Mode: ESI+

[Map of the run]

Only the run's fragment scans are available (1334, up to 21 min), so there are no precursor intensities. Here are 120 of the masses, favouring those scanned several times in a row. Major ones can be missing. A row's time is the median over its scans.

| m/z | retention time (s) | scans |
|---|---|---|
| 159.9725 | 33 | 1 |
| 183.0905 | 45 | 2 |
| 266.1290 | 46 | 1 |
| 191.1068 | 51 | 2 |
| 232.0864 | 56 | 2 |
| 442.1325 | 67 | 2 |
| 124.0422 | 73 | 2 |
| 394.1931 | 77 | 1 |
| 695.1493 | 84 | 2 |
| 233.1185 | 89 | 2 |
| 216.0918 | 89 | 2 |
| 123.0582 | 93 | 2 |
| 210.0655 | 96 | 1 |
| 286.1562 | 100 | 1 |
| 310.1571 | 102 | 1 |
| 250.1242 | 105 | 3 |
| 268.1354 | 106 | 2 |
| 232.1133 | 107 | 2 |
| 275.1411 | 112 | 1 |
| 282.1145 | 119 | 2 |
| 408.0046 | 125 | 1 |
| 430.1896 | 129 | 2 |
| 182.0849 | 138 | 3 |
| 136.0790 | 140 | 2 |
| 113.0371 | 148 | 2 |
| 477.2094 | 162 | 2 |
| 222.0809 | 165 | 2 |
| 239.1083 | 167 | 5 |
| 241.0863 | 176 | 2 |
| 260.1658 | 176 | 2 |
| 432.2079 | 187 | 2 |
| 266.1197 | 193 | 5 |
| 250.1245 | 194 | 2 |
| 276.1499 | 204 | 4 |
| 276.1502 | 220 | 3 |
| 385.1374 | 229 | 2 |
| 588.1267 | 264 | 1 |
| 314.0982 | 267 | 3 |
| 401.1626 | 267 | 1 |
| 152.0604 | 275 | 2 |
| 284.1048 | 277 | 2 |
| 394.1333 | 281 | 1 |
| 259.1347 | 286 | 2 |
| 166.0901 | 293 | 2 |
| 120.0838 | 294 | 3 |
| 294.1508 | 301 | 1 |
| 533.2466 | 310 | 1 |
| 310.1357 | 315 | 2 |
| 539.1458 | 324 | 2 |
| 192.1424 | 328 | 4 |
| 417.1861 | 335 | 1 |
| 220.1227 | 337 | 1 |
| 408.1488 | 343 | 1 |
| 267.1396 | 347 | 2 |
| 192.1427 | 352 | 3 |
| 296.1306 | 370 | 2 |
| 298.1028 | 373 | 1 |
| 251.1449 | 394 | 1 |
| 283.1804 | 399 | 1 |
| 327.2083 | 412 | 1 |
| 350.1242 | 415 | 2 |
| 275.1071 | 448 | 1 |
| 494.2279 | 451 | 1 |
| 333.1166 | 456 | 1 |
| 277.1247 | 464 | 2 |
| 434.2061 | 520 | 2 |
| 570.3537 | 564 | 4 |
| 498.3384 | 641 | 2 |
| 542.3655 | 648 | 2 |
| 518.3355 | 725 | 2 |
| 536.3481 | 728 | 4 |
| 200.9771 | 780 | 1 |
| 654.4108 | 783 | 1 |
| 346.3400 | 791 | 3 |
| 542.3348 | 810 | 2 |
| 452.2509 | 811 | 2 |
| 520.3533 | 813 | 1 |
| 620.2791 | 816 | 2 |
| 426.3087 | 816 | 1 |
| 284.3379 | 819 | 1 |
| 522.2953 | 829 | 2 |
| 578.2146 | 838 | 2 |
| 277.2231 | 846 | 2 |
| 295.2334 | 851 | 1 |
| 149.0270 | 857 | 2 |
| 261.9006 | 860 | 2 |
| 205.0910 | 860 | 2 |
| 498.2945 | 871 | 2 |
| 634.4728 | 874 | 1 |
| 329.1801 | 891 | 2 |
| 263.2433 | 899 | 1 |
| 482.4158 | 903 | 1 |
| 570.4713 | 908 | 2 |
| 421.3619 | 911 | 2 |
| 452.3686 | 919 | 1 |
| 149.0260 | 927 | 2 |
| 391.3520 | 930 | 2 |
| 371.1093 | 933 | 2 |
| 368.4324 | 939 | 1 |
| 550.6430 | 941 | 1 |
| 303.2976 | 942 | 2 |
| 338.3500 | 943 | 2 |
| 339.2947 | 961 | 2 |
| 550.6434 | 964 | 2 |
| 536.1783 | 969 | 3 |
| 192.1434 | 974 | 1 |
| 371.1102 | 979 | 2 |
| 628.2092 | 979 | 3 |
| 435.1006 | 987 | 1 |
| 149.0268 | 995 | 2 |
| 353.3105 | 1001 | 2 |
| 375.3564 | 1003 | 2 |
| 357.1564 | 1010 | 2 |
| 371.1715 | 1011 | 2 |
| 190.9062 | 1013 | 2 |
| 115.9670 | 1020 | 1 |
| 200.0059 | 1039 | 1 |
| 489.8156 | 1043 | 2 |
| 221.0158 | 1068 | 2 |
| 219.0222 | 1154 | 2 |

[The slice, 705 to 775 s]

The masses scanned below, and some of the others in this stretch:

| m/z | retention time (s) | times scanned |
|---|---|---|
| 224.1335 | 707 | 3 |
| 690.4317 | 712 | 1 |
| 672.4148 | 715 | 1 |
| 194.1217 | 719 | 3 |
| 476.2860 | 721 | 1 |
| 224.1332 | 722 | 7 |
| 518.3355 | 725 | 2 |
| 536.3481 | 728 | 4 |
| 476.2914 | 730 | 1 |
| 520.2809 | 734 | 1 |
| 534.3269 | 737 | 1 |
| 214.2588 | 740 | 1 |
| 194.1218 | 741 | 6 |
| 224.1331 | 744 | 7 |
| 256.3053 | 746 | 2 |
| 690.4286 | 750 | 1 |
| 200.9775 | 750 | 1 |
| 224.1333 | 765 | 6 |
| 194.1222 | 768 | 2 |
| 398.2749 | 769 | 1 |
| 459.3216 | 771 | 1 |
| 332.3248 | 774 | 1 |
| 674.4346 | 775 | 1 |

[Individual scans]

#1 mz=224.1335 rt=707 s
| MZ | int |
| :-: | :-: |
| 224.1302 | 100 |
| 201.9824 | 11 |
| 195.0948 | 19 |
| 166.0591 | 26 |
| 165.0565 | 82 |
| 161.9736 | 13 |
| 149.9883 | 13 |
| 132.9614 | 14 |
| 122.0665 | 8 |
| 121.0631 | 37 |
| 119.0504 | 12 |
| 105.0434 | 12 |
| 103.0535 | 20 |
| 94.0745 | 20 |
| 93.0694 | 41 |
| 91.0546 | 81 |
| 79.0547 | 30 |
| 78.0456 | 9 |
Losses from the precursor: C3H9N to 165.0565. Formula candidates: C9H22NO3S+, score 0.65. Top candidate: [M+H]+ of C9H21NO3S. If C9H22NO3S+: fragments: 165.0565 C6H13O3S+, 121.0631 C8H9O+, 103.0535 C8H7+, 93.0694 C7H9+, 91.0546 C7H7+, 79.0547 C6H7+. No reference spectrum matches.

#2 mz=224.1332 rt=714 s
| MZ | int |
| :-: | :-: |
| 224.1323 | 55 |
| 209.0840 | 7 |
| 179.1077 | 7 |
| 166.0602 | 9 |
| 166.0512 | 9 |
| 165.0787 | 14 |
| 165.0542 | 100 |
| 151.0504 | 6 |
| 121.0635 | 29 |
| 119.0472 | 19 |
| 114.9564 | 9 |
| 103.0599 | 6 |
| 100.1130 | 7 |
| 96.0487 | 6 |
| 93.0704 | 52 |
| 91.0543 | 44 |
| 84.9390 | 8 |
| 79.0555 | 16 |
By mass alone: 100.1130 C6H14N+. No confident formula. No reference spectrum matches.

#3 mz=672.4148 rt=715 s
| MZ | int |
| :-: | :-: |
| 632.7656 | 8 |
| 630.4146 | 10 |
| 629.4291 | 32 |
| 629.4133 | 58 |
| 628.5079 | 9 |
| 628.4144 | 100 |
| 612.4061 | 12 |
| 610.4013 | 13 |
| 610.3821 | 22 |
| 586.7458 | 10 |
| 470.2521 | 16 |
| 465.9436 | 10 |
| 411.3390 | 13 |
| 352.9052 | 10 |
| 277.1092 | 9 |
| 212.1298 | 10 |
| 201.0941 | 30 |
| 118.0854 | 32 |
Losses from the precursor: CO2 to 628.4144. By mass alone: 118.0854 C5H12NO2+. No confident formula. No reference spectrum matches.

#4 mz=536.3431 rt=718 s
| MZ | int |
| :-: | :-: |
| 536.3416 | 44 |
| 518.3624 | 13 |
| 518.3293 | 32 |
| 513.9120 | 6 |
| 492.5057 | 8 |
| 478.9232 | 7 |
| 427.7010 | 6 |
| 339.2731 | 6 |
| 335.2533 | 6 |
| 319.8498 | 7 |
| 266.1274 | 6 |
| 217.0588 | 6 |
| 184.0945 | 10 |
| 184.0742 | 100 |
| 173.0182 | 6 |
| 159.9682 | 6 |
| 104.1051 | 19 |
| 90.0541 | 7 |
Best ion formula, uncertain: C26H51NO8P+. (p = 0.54).
Assigned peaks:
- m/z 536.3416 precursor
- m/z 518.3293 C26H49NO7P+ (loss of H2O)
- m/z 90.0541 C3H8NO2+

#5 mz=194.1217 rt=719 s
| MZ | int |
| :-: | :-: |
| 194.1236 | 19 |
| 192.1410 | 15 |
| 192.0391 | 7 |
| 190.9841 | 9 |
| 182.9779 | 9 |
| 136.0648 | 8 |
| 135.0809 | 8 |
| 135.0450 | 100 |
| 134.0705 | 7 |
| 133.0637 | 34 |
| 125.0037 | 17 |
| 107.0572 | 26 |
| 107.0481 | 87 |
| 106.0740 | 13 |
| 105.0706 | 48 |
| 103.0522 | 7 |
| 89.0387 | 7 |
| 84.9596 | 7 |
Ion formula C11H16NO2+; adduct and structure open. This scan alone may not settle the call. (p = 0.94).
Assigned peaks:
- m/z 135.0809 C9H11O+ (loss of C2H5NO)
- m/z 135.0450 C8H7O2+ (loss of C3H9N)
- m/z 133.0637 C9H9O+ (loss of C2H7NO)
- m/z 107.0481 C7H7O+ (loss of C4H9NO)
- m/z 105.0706 C8H9+ (loss of C3H7NO2)
- m/z 89.0387 C7H5+

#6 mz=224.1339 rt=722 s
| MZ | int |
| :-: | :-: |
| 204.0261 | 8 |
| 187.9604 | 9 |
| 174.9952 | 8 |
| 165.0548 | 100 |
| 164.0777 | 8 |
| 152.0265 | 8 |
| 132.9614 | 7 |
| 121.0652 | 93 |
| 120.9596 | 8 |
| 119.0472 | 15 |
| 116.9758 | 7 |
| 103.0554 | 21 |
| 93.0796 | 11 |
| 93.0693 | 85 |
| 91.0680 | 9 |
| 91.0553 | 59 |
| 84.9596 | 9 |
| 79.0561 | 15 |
No confident formula. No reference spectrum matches.

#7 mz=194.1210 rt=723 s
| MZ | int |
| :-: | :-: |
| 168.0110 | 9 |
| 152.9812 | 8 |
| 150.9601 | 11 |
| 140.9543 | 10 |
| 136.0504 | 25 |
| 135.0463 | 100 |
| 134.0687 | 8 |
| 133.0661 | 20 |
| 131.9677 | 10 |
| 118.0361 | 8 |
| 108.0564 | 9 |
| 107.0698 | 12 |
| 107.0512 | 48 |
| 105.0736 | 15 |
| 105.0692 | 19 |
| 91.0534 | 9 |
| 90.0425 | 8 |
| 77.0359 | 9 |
Best ion formula, uncertain: C11H16NO2+. Some main peaks are unassigned, so the spectrum may be mixed.

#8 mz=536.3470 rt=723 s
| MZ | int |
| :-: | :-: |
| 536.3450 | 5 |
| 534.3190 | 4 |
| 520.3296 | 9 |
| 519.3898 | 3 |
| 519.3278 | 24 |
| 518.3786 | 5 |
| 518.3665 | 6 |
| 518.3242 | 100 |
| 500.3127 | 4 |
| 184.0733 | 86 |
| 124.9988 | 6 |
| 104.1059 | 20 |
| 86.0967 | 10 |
By mass alone: 104.1059 C5H14NO+, 86.0967 C5H12N+. No confident formula. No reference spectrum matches.

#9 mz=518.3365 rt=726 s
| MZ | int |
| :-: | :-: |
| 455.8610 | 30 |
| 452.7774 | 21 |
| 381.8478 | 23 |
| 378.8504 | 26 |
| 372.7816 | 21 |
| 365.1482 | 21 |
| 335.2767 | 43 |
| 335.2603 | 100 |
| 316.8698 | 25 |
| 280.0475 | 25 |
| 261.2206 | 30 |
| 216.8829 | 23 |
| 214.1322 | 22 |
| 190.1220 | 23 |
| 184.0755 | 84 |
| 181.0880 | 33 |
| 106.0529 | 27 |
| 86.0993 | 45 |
No confident formula. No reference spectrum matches.

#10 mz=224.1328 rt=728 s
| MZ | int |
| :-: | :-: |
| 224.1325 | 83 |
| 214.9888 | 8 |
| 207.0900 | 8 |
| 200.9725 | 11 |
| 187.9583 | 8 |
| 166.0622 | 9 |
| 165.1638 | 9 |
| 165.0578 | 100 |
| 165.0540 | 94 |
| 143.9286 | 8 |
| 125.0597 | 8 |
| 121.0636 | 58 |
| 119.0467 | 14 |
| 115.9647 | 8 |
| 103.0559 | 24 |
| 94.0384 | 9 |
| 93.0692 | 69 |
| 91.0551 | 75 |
Losses from the precursor: C3H9N to 165.0578. No confident formula. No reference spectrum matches.

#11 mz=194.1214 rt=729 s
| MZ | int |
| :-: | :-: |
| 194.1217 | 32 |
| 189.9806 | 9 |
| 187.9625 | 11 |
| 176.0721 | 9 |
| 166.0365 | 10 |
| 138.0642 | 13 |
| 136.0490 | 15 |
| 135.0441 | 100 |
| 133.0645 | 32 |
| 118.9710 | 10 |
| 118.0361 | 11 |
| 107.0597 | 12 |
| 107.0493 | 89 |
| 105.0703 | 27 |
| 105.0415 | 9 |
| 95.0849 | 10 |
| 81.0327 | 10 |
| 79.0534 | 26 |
Ion formula C11H16NO2+; adduct and structure open. This scan alone may not settle the call. (p = 0.97).
Assigned peaks:
- m/z 135.0441 C8H7O2+ (loss of C3H9N)
- m/z 133.0645 C9H9O+ (loss of C2H7NO)
- m/z 107.0493 C7H7O+ (loss of C4H9NO)
- m/z 105.0703 C8H9+ (loss of C3H7NO2)
- m/z 95.0849 C7H11+ (loss of C4H5NO2)
- m/z 81.0327 C5H5O+
- m/z 79.0534 C6H7+

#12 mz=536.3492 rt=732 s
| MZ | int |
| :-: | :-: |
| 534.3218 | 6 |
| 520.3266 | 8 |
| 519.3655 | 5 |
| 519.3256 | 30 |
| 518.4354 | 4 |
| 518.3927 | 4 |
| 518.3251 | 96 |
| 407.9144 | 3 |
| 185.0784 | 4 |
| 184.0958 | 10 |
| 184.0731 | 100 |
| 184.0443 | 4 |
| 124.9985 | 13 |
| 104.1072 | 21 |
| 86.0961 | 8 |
By mass alone: 104.1072 C5H14NO+, 86.0961 C5H12N+. No confident formula. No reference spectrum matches.

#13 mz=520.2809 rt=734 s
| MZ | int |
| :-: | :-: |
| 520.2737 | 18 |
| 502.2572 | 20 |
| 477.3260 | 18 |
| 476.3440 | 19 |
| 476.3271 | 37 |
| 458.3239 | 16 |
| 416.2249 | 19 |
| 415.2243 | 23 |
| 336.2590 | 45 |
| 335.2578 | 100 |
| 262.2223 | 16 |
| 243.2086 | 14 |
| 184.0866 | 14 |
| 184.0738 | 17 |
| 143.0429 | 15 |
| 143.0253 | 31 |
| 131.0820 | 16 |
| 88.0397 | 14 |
By mass alone: 88.0397 C3H6NO2+. No confident formula. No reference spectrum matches.

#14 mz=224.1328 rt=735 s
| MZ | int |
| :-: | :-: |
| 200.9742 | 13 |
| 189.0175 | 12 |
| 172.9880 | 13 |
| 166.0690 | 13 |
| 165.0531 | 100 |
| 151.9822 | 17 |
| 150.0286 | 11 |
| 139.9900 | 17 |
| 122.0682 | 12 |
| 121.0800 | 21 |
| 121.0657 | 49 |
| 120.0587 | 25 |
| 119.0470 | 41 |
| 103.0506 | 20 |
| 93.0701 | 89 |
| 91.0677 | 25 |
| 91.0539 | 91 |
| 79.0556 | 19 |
Ion formula C12H18NO3+; adduct and structure open. This scan alone may not settle the call. (p = 0.98).
Assigned peaks:
- m/z 165.0531 C9H9O3+ (loss of C3H9N)
- m/z 121.0657 C8H9O+
- m/z 93.0701 C7H9+
- m/z 91.0539 C7H7+
- m/z 79.0556 C6H7+

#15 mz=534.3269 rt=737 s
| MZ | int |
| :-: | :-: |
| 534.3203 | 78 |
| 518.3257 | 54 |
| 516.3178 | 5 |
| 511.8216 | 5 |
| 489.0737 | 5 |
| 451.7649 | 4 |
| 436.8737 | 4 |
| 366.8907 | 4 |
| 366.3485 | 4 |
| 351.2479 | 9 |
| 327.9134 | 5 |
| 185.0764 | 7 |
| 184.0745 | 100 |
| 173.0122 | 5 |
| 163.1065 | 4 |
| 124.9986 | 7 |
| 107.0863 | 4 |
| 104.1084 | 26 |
A weak lead: PC 18:2, C26H48NO8P, [M+H]+. (p = 0.58).
Assigned peaks:
- m/z 534.3203 precursor
- m/z 124.9986 C2H6O4P+
- m/z 107.0863 C8H11+
- m/z 104.1084 C5H14NO+

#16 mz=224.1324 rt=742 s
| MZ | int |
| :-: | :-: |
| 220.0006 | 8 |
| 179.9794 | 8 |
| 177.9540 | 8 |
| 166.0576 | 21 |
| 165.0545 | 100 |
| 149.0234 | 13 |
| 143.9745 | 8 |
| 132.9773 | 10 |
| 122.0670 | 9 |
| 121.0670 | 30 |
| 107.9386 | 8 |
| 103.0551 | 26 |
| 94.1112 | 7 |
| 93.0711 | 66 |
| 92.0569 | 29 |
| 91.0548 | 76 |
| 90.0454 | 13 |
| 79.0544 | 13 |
Best ion formula, uncertain: C12H18NO3+. This scan alone may not settle the call. (p = 0.84).
Assigned peaks:
- m/z 165.0545 C9H9O3+ (loss of C3H9N)
- m/z 103.0551 C8H7+
- m/z 93.0711 C7H9+
- m/z 91.0548 C7H7+
- m/z 79.0544 C6H7+

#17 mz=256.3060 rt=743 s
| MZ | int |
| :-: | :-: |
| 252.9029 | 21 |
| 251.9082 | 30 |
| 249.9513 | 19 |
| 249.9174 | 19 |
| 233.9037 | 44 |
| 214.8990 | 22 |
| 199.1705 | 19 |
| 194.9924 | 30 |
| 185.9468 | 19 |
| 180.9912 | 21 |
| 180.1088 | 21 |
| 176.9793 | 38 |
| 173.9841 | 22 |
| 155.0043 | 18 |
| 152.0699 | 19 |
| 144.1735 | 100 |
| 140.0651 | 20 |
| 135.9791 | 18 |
No confident formula. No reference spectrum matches.

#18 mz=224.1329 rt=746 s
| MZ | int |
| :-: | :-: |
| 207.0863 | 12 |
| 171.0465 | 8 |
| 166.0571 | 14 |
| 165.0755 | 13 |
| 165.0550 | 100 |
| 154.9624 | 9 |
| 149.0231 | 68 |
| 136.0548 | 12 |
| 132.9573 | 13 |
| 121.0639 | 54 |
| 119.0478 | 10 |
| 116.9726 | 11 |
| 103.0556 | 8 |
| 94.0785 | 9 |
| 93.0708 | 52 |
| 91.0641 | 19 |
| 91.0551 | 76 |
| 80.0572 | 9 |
Ion formula C12H18NO3+; adduct and structure open. This scan alone may not settle the call. (p = 0.94).
Assigned peaks:
- m/z 165.0550 C9H9O3+ (loss of C3H9N)
- m/z 121.0639 C8H9O+
- m/z 119.0478 C8H7O+
- m/z 103.0556 C8H7+
- m/z 93.0708 C7H9+
- m/z 91.0551 C7H7+

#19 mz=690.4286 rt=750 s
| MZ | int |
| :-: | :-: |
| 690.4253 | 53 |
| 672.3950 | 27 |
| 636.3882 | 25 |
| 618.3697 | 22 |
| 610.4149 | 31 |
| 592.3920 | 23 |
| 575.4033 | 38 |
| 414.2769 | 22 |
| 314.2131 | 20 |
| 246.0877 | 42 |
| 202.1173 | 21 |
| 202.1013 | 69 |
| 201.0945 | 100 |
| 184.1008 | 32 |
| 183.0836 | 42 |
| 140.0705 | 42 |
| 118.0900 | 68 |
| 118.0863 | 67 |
Losses from the precursor: 3 H2O to 636.3882. By mass alone: 118.0863 C5H12NO2+. No confident formula. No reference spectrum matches.

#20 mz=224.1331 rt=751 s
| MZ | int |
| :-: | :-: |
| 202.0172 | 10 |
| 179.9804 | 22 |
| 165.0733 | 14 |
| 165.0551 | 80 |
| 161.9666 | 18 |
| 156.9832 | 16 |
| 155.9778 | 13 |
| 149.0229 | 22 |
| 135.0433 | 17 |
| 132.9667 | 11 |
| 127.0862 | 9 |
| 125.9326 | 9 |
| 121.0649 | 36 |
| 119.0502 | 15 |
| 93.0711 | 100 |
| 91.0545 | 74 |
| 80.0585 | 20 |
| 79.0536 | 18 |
No confident formula. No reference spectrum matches.

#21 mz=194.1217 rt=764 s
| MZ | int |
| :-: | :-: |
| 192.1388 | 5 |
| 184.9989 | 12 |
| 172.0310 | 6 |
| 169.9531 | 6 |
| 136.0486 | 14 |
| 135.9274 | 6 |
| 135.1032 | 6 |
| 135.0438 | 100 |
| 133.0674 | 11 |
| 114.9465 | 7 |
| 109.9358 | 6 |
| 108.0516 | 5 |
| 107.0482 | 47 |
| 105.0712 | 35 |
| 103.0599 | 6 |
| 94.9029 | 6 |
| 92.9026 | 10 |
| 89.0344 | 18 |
Ion formula C11H16NO2+; adduct and structure open. This scan alone may not settle the call. (p = 0.96).
Assigned peaks:
- m/z 135.0438 C8H7O2+ (loss of C3H9N)
- m/z 107.0482 C7H7O+ (loss of C4H9NO)
- m/z 105.0712 C8H9+ (loss of C3H7NO2)

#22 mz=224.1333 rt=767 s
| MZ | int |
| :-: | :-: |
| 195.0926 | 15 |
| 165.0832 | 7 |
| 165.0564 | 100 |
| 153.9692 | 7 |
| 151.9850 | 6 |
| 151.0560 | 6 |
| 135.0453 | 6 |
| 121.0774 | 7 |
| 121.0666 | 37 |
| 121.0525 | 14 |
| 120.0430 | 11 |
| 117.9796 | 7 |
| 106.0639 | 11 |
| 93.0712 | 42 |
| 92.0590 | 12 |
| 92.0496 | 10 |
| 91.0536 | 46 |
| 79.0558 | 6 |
Losses from the precursor: C3H9N to 165.0564. Formula candidates: C9H22NO3S+, score 0.50. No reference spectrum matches.

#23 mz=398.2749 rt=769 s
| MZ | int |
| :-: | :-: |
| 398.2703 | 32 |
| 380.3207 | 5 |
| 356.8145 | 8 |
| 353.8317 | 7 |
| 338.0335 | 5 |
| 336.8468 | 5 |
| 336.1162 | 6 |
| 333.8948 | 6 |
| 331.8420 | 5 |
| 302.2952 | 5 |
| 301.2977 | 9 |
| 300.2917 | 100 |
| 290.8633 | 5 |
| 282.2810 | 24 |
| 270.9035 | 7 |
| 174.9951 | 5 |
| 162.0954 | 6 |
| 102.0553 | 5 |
Probably SPBP 18:0;O3, C18H40NO6P, as [M+H]+. This scan alone may not settle the call. (p = 0.72).
Assigned peaks:
- m/z 398.2703 precursor
- m/z 300.2917 C18H38NO2+ (loss of H3PO4)
- m/z 102.0553 C4H8NO2+

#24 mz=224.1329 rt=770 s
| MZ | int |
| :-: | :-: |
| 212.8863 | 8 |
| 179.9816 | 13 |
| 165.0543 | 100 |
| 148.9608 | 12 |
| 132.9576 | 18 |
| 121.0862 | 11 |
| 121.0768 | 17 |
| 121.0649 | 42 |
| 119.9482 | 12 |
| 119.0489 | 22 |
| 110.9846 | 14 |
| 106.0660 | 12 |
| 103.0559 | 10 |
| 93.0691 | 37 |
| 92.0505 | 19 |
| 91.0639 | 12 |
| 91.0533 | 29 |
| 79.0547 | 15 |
Best ion formula, uncertain: C12H18NO3+. This scan alone may not settle the call. (p = 0.89).
Assigned peaks:
- m/z 165.0543 C9H9O3+ (loss of C3H9N)
- m/z 121.0862 C5H13O3+
- m/z 121.0649 C8H9O+
- m/z 119.0489 C8H7O+
- m/z 106.0660 C7H8N+
- m/z 103.0559 C8H7+
- m/z 93.0691 C7H9+
- m/z 92.0505 C6H6N+
- m/z 91.0533 C7H7+
- m/z 79.0547 C6H7+

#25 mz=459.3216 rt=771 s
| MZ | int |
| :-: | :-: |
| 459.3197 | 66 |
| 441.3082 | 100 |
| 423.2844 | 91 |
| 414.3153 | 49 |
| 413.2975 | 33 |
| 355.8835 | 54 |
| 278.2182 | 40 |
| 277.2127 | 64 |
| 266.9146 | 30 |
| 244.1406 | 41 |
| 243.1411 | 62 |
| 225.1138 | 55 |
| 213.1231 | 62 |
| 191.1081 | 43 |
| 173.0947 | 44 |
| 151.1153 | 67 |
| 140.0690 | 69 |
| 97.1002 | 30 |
Losses from the precursor: H2O to 441.3082. By mass alone: 97.1002 C7H13+. No confident formula. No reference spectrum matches.

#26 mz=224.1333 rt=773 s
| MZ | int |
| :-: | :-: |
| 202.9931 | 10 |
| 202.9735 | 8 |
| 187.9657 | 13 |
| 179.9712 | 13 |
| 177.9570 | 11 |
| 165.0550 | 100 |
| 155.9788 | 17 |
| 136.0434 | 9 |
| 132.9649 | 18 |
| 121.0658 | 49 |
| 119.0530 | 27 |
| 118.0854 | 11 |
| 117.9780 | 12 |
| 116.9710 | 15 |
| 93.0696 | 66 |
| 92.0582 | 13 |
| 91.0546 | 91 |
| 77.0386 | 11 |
By mass alone: 118.0854 C5H12NO2+. No confident formula. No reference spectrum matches.

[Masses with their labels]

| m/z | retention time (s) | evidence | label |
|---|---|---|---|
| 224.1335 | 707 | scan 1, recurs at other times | unassigned (perhaps background, or a peak's tail) |
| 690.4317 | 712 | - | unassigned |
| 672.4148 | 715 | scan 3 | unassigned |
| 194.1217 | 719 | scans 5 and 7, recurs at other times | probably C11H16NO2+ (perhaps background, or a peak's tail) |
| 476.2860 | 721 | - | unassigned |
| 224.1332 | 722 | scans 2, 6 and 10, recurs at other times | unassigned (perhaps background, or a peak's tail) |
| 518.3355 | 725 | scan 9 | unassigned |
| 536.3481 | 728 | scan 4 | tentatively C26H51NO8P+ |
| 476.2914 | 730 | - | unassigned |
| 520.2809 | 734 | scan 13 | unassigned |
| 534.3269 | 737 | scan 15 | tentatively PC 18:2, C26H48NO8P [M+H]+ |
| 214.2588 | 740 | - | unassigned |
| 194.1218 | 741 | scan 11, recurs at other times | probably C11H16NO2+ (perhaps background, or a peak's tail) |
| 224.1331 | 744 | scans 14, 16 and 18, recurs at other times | probably C12H18NO3+ (perhaps background, or a peak's tail) |
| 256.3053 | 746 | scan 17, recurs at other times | unassigned (perhaps background, or a peak's tail) |
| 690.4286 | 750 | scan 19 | unassigned |
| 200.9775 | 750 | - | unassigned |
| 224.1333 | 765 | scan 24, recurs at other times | tentatively C12H18NO3+ (perhaps background, or a peak's tail) |
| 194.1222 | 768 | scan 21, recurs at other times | probably C11H16NO2+ (perhaps background, or a peak's tail) |
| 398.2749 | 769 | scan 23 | likely SPBP 18:0;O3, C18H40NO6P [M+H]+ |
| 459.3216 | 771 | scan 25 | unassigned |
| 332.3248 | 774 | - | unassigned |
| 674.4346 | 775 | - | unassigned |